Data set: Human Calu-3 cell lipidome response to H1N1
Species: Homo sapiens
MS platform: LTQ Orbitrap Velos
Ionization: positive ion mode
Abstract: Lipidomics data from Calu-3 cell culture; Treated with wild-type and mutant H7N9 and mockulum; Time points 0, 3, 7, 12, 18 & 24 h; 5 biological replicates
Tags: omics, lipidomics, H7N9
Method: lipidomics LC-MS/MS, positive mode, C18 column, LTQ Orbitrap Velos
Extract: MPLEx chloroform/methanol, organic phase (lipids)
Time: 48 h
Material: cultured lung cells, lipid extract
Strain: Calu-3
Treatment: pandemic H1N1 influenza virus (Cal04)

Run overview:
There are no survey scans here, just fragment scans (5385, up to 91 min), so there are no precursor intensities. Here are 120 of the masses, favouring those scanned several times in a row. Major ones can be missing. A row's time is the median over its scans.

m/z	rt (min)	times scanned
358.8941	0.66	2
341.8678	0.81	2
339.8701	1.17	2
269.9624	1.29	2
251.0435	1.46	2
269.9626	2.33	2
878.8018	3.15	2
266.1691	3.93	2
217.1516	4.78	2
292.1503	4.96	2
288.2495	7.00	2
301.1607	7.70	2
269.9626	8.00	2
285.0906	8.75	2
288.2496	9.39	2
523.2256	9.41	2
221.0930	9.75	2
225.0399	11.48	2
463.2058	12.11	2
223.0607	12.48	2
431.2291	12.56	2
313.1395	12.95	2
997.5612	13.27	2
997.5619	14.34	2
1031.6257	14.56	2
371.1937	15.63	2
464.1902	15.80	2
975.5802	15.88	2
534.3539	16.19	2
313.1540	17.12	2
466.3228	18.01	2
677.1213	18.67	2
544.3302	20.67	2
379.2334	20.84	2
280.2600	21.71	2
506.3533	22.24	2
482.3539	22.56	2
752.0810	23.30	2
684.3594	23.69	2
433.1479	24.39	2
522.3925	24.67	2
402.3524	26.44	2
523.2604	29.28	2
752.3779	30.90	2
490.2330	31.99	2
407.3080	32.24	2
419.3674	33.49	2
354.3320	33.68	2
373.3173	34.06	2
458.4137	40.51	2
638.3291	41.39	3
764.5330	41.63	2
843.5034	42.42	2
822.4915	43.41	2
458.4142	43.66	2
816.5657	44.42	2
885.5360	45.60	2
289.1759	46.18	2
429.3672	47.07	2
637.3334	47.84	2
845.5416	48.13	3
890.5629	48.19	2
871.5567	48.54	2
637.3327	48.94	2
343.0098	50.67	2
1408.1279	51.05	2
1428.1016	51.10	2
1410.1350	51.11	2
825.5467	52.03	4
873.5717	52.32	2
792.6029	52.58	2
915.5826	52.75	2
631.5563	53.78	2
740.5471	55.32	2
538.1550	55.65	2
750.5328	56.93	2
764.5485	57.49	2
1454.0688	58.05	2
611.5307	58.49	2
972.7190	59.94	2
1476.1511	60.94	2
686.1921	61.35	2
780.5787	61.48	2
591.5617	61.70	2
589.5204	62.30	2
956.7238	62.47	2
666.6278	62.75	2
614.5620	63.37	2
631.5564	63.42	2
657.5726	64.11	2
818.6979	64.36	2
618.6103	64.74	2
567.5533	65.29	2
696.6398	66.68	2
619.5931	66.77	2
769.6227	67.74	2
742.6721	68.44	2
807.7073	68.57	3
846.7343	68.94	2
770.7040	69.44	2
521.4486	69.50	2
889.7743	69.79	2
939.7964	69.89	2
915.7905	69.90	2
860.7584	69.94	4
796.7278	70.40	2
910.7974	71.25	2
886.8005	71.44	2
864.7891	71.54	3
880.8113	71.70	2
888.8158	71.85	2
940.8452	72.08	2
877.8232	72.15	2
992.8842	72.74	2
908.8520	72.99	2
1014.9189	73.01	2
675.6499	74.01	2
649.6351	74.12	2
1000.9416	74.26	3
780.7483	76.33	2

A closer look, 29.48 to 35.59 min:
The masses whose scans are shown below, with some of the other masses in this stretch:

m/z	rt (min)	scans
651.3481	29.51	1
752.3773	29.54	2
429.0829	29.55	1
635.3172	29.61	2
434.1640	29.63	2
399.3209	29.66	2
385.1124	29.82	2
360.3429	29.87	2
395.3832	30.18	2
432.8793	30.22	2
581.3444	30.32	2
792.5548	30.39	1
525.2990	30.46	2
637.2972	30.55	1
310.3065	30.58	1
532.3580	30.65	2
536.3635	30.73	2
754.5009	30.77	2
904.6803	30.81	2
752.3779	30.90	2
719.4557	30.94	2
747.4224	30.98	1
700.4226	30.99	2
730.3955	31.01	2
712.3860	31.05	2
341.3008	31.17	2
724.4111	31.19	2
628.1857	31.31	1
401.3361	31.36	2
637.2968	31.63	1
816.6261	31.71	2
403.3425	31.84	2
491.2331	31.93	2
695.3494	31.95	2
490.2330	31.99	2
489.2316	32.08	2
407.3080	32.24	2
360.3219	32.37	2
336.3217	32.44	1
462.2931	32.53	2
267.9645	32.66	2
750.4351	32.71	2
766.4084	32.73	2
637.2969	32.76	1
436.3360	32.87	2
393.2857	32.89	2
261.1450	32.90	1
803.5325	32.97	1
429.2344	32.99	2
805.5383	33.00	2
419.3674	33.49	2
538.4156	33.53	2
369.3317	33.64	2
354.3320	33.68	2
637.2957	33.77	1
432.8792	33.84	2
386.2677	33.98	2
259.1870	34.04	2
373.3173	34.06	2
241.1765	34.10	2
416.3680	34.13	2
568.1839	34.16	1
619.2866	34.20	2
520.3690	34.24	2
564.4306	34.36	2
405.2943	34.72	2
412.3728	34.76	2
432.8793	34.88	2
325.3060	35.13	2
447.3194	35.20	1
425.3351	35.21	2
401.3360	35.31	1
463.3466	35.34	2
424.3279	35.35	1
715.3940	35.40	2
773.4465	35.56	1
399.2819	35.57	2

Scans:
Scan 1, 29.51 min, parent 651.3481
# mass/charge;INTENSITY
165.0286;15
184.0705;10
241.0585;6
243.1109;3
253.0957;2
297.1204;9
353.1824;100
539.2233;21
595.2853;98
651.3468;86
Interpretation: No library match. Formula candidates: C33H51N2O11+ 0.11. Losses from the precursor: C4H8 to 595.2853.

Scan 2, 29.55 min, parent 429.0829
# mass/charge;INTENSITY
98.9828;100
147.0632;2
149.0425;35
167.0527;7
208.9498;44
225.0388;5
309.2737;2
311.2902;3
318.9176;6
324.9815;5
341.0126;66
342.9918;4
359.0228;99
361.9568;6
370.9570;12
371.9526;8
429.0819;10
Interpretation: Reads as magnesium adduct ion (MgC18H19N3O6S+).

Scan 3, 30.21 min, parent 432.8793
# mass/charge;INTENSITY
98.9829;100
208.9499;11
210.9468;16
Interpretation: Reads as inorganic or metal-containing ion.

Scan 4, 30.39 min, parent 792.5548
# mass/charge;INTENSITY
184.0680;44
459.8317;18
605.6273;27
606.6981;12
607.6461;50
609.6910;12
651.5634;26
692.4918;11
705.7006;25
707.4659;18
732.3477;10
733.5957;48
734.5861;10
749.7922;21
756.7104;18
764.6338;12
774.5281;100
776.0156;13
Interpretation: Best ion formula, uncertain: C45H79NO8P+. Some main peaks are unassigned, so the spectrum may be mixed.

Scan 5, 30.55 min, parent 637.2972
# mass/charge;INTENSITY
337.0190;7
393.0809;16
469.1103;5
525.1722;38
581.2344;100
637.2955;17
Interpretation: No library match. Formula candidates: C31H45N2O12+ 0.14. Losses from the precursor: C4H8 to 581.2344.

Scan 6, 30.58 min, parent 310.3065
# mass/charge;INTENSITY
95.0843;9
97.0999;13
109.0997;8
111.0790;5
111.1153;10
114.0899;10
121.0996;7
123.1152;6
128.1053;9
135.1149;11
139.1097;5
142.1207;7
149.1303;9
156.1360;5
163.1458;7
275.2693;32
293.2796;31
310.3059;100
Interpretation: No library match. No confident formula. Losses from the precursor: NH3 to 293.2796, H2O + NH3 to 275.2693.

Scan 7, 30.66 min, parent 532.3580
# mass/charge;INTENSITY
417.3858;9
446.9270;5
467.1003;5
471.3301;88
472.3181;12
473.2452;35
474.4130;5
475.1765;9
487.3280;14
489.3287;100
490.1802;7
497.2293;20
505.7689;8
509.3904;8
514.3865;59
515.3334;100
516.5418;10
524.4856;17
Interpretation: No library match. Formula candidates: C26H50N3O8+ 0.69. The first would be C26H46N2O8 as [M+NH4]+. Losses from the precursor: NH3 to 515.3334.

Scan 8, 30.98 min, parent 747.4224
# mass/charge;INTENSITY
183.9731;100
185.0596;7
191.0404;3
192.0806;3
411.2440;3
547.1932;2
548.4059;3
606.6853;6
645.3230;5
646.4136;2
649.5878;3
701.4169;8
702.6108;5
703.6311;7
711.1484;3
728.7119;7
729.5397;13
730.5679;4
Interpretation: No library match. Formula candidates: C43H59N2O9+ 0.13.

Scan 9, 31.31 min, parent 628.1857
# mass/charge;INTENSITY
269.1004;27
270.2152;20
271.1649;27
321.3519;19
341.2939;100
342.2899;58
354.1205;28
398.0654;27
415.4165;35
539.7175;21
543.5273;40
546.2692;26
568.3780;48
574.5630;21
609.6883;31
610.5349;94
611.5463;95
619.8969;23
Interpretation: Best ion formula, uncertain: C27H34NO16+. This scan alone may not settle the call.

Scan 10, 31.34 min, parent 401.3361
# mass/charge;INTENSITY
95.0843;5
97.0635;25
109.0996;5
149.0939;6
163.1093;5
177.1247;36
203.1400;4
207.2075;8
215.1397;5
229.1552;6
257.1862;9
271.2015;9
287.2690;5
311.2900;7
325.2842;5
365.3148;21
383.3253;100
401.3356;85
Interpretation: Best ion formula, uncertain: C22H45N2O4+. This scan alone may not settle the call.
Assigned peaks:
  203.1400 C9H19N2O3+
  215.1397 C10H19N2O3+
  229.1552 C11H21N2O3+
  257.1862 C13H25N2O3+
  271.2015 C14H27N2O3+
  287.2690 C16H35N2O2+
  325.2842 C19H37N2O2+ loss of C3H8O2
  365.3148 C22H41N2O2+ loss of 2 H2O
  383.3253 C22H43N2O3+ loss of H2O
  401.3356 C22H45N2O4+ (precursor)

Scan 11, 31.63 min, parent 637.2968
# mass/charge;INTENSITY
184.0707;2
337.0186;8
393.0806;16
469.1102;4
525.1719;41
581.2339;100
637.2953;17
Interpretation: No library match. Formula candidates: C31H45N2O12+ 0.15. Losses from the precursor: C4H8 to 581.2339.

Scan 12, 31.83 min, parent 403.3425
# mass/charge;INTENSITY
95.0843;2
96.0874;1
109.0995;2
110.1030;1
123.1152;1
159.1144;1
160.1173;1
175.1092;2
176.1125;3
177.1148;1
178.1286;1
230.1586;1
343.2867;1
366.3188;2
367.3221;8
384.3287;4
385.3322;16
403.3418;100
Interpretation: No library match. Formula candidates: C23H47O5+ 0.64. The first would be C23H46O5 as [M+H]+. Assuming C23H47O5+: assigned ions: 385.3322 C23H45O4+, 367.3221 C23H43O3+. Losses from the precursor: H2O to 385.3322, 2 H2O to 367.3221.

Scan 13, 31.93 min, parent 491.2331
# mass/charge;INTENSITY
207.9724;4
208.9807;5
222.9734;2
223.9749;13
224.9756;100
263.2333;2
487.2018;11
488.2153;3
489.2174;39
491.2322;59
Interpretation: Best ion formula, uncertain: C32H31N2O3+. This scan alone may not settle the call. Some main peaks are unassigned, so the spectrum may be mixed.

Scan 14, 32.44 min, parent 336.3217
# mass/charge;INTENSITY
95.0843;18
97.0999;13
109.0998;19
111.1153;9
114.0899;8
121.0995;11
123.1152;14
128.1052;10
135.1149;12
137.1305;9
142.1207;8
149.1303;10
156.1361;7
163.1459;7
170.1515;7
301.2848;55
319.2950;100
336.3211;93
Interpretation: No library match. No confident formula. Losses from the precursor: NH3 to 319.2950, H2O + NH3 to 301.2848.

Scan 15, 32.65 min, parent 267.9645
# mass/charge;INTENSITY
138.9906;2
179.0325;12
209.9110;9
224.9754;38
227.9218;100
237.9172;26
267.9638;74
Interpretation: Reads as inorganic or metal-containing ion.

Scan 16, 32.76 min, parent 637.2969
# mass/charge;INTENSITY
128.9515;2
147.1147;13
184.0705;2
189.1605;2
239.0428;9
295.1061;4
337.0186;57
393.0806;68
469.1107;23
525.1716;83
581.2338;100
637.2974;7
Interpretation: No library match. Formula candidates: C31H45N2O12+ 0.11. Losses from the precursor: C4H8 to 581.2338.

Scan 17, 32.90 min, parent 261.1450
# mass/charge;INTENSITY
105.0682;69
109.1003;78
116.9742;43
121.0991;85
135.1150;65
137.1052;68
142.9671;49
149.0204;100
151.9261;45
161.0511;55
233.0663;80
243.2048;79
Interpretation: Best ion formula, uncertain: C11H21N2O5+. This spectrum alone may not be enough to confirm it.

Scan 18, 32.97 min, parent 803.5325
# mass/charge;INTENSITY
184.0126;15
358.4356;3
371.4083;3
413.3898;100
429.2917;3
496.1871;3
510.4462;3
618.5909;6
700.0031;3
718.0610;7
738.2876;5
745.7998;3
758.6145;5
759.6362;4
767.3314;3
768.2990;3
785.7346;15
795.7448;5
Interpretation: A weak lead: PE 40:9, C45H72NO8P, [M+NH4]+. This scan alone may not settle the call.

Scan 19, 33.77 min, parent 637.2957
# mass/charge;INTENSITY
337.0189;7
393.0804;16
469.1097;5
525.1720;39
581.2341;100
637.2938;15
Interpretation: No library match. Formula candidates: C27H51NaO13P+ 0.12. Losses from the precursor: C4H8 to 581.2341.

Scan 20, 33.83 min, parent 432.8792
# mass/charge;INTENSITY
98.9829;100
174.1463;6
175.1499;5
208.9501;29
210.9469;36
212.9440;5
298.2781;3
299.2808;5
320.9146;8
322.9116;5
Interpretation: Reads as inorganic or metal-containing ion.

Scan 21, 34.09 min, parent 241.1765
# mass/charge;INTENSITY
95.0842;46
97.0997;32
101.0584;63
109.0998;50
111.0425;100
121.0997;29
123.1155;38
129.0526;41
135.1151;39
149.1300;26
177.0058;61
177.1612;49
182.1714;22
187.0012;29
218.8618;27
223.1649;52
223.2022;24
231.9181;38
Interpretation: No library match. No confident formula. Losses from the precursor: H2O to 223.1649, CH2O2 + H2O to 177.1612.

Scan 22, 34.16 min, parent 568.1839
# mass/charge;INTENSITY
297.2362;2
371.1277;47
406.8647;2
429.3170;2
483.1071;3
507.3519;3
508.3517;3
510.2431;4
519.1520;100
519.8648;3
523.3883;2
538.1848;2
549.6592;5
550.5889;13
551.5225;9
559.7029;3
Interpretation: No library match. Formula candidates: C29H30NO11+ 0.10.

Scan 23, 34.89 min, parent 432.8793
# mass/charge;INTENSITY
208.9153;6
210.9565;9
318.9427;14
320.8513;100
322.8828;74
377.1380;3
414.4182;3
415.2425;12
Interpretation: Reads as inorganic or metal-containing ion.

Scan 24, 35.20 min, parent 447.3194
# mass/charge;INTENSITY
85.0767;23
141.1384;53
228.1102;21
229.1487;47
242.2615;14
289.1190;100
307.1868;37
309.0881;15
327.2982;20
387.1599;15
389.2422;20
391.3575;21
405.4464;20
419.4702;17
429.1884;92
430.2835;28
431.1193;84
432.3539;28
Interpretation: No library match. No confident formula. Low-mass fragments fit 141.1384 C8H17N2+, 85.0767 C4H9N2+.

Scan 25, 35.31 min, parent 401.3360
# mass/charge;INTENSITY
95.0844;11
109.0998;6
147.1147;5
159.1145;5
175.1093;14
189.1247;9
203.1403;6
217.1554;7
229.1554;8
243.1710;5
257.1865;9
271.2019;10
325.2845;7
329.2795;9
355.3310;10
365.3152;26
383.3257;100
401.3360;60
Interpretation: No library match. Formula candidates: C22H45N2O4+ 0.88. The first would be C22H44N2O4 as [M+H]+. Assuming C22H45N2O4+: fragment formulas: 383.3257 C22H43N2O3+, 365.3152 C22H41N2O2+, 355.3310 C21H43N2O2+, 329.2795 C18H37N2O3+, 325.2845 C19H37N2O2+, 271.2019 C14H27N2O3+, 257.1865 C13H25N2O3+, 243.1710 C12H23N2O3+, 229.1554 C11H21N2O3+, 217.1554 C10H21N2O3+. Losses from the precursor: H2O to 383.3257, 2 H2O to 365.3152, CH2O2 to 355.3310.

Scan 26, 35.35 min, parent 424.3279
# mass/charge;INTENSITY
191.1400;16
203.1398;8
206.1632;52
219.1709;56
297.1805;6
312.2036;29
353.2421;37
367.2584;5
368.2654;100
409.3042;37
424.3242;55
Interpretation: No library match. No confident formula. Losses from the precursor: C4H8 to 368.2654.

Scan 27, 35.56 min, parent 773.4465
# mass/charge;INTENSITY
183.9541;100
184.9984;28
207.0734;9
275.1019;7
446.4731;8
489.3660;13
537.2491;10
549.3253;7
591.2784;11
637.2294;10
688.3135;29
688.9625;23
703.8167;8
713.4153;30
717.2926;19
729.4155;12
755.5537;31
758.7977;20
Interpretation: Best ion formula, uncertain: C41H66NaO12+. This scan alone may not settle the call. Some main peaks are unassigned, so the spectrum may be mixed.

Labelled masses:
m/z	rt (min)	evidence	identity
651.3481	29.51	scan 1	not assigned
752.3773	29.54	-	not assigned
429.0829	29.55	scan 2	probably a magnesium adduct ion
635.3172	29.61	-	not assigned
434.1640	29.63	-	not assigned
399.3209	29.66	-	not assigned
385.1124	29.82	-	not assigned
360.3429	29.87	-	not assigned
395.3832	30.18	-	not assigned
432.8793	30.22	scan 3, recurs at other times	probably an inorganic or metal-containing ion (perhaps background, or a peak's tail)
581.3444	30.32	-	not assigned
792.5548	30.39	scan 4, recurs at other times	tentatively C45H79NO8P+ (the spectrum may be mixed) (perhaps background, or a peak's tail)
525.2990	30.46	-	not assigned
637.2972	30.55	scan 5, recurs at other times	not assigned (perhaps background, or a peak's tail)
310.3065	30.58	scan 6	not assigned
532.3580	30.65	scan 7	not assigned
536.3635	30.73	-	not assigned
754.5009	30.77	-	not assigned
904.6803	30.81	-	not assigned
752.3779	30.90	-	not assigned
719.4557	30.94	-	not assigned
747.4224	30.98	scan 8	not assigned
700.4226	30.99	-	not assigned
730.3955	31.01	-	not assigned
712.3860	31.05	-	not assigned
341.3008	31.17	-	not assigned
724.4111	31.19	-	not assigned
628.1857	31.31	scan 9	tentatively C27H34NO16+
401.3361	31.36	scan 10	tentatively C22H45N2O4+
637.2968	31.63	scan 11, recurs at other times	not assigned (perhaps background, or a peak's tail)
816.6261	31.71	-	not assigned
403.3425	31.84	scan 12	not assigned
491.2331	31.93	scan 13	tentatively C32H31N2O3+ (the spectrum may be mixed)
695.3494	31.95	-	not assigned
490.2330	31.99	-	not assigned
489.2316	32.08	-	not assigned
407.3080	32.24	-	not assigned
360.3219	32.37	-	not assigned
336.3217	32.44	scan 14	not assigned
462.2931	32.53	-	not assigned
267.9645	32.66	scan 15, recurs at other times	probably an inorganic or metal-containing ion (perhaps background, or a peak's tail)
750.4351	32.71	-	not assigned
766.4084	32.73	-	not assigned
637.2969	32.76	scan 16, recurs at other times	not assigned (perhaps background, or a peak's tail)
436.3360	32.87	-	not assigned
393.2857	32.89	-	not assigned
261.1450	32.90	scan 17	tentatively C11H21N2O5+
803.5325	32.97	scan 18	tentatively PE 40:9, C45H72NO8P [M+NH4]+
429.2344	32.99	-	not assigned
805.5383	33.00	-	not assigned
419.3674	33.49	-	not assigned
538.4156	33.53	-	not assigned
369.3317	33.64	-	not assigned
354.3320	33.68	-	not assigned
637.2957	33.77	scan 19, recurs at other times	not assigned (perhaps background, or a peak's tail)
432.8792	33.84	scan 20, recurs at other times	probably an inorganic or metal-containing ion (perhaps background, or a peak's tail)
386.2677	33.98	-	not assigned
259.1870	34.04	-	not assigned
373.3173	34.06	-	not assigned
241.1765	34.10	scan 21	not assigned
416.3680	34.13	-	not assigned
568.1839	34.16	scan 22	not assigned
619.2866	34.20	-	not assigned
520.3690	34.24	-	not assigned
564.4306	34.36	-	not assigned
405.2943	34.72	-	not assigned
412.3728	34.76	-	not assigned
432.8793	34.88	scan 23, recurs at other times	probably an inorganic or metal-containing ion (perhaps background, or a peak's tail)
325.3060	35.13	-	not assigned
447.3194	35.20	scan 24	not assigned
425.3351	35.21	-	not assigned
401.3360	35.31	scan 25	not assigned
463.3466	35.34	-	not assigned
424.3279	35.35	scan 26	not assigned
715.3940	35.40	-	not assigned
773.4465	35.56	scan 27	tentatively C41H66NaO12+ (the spectrum may be mixed)
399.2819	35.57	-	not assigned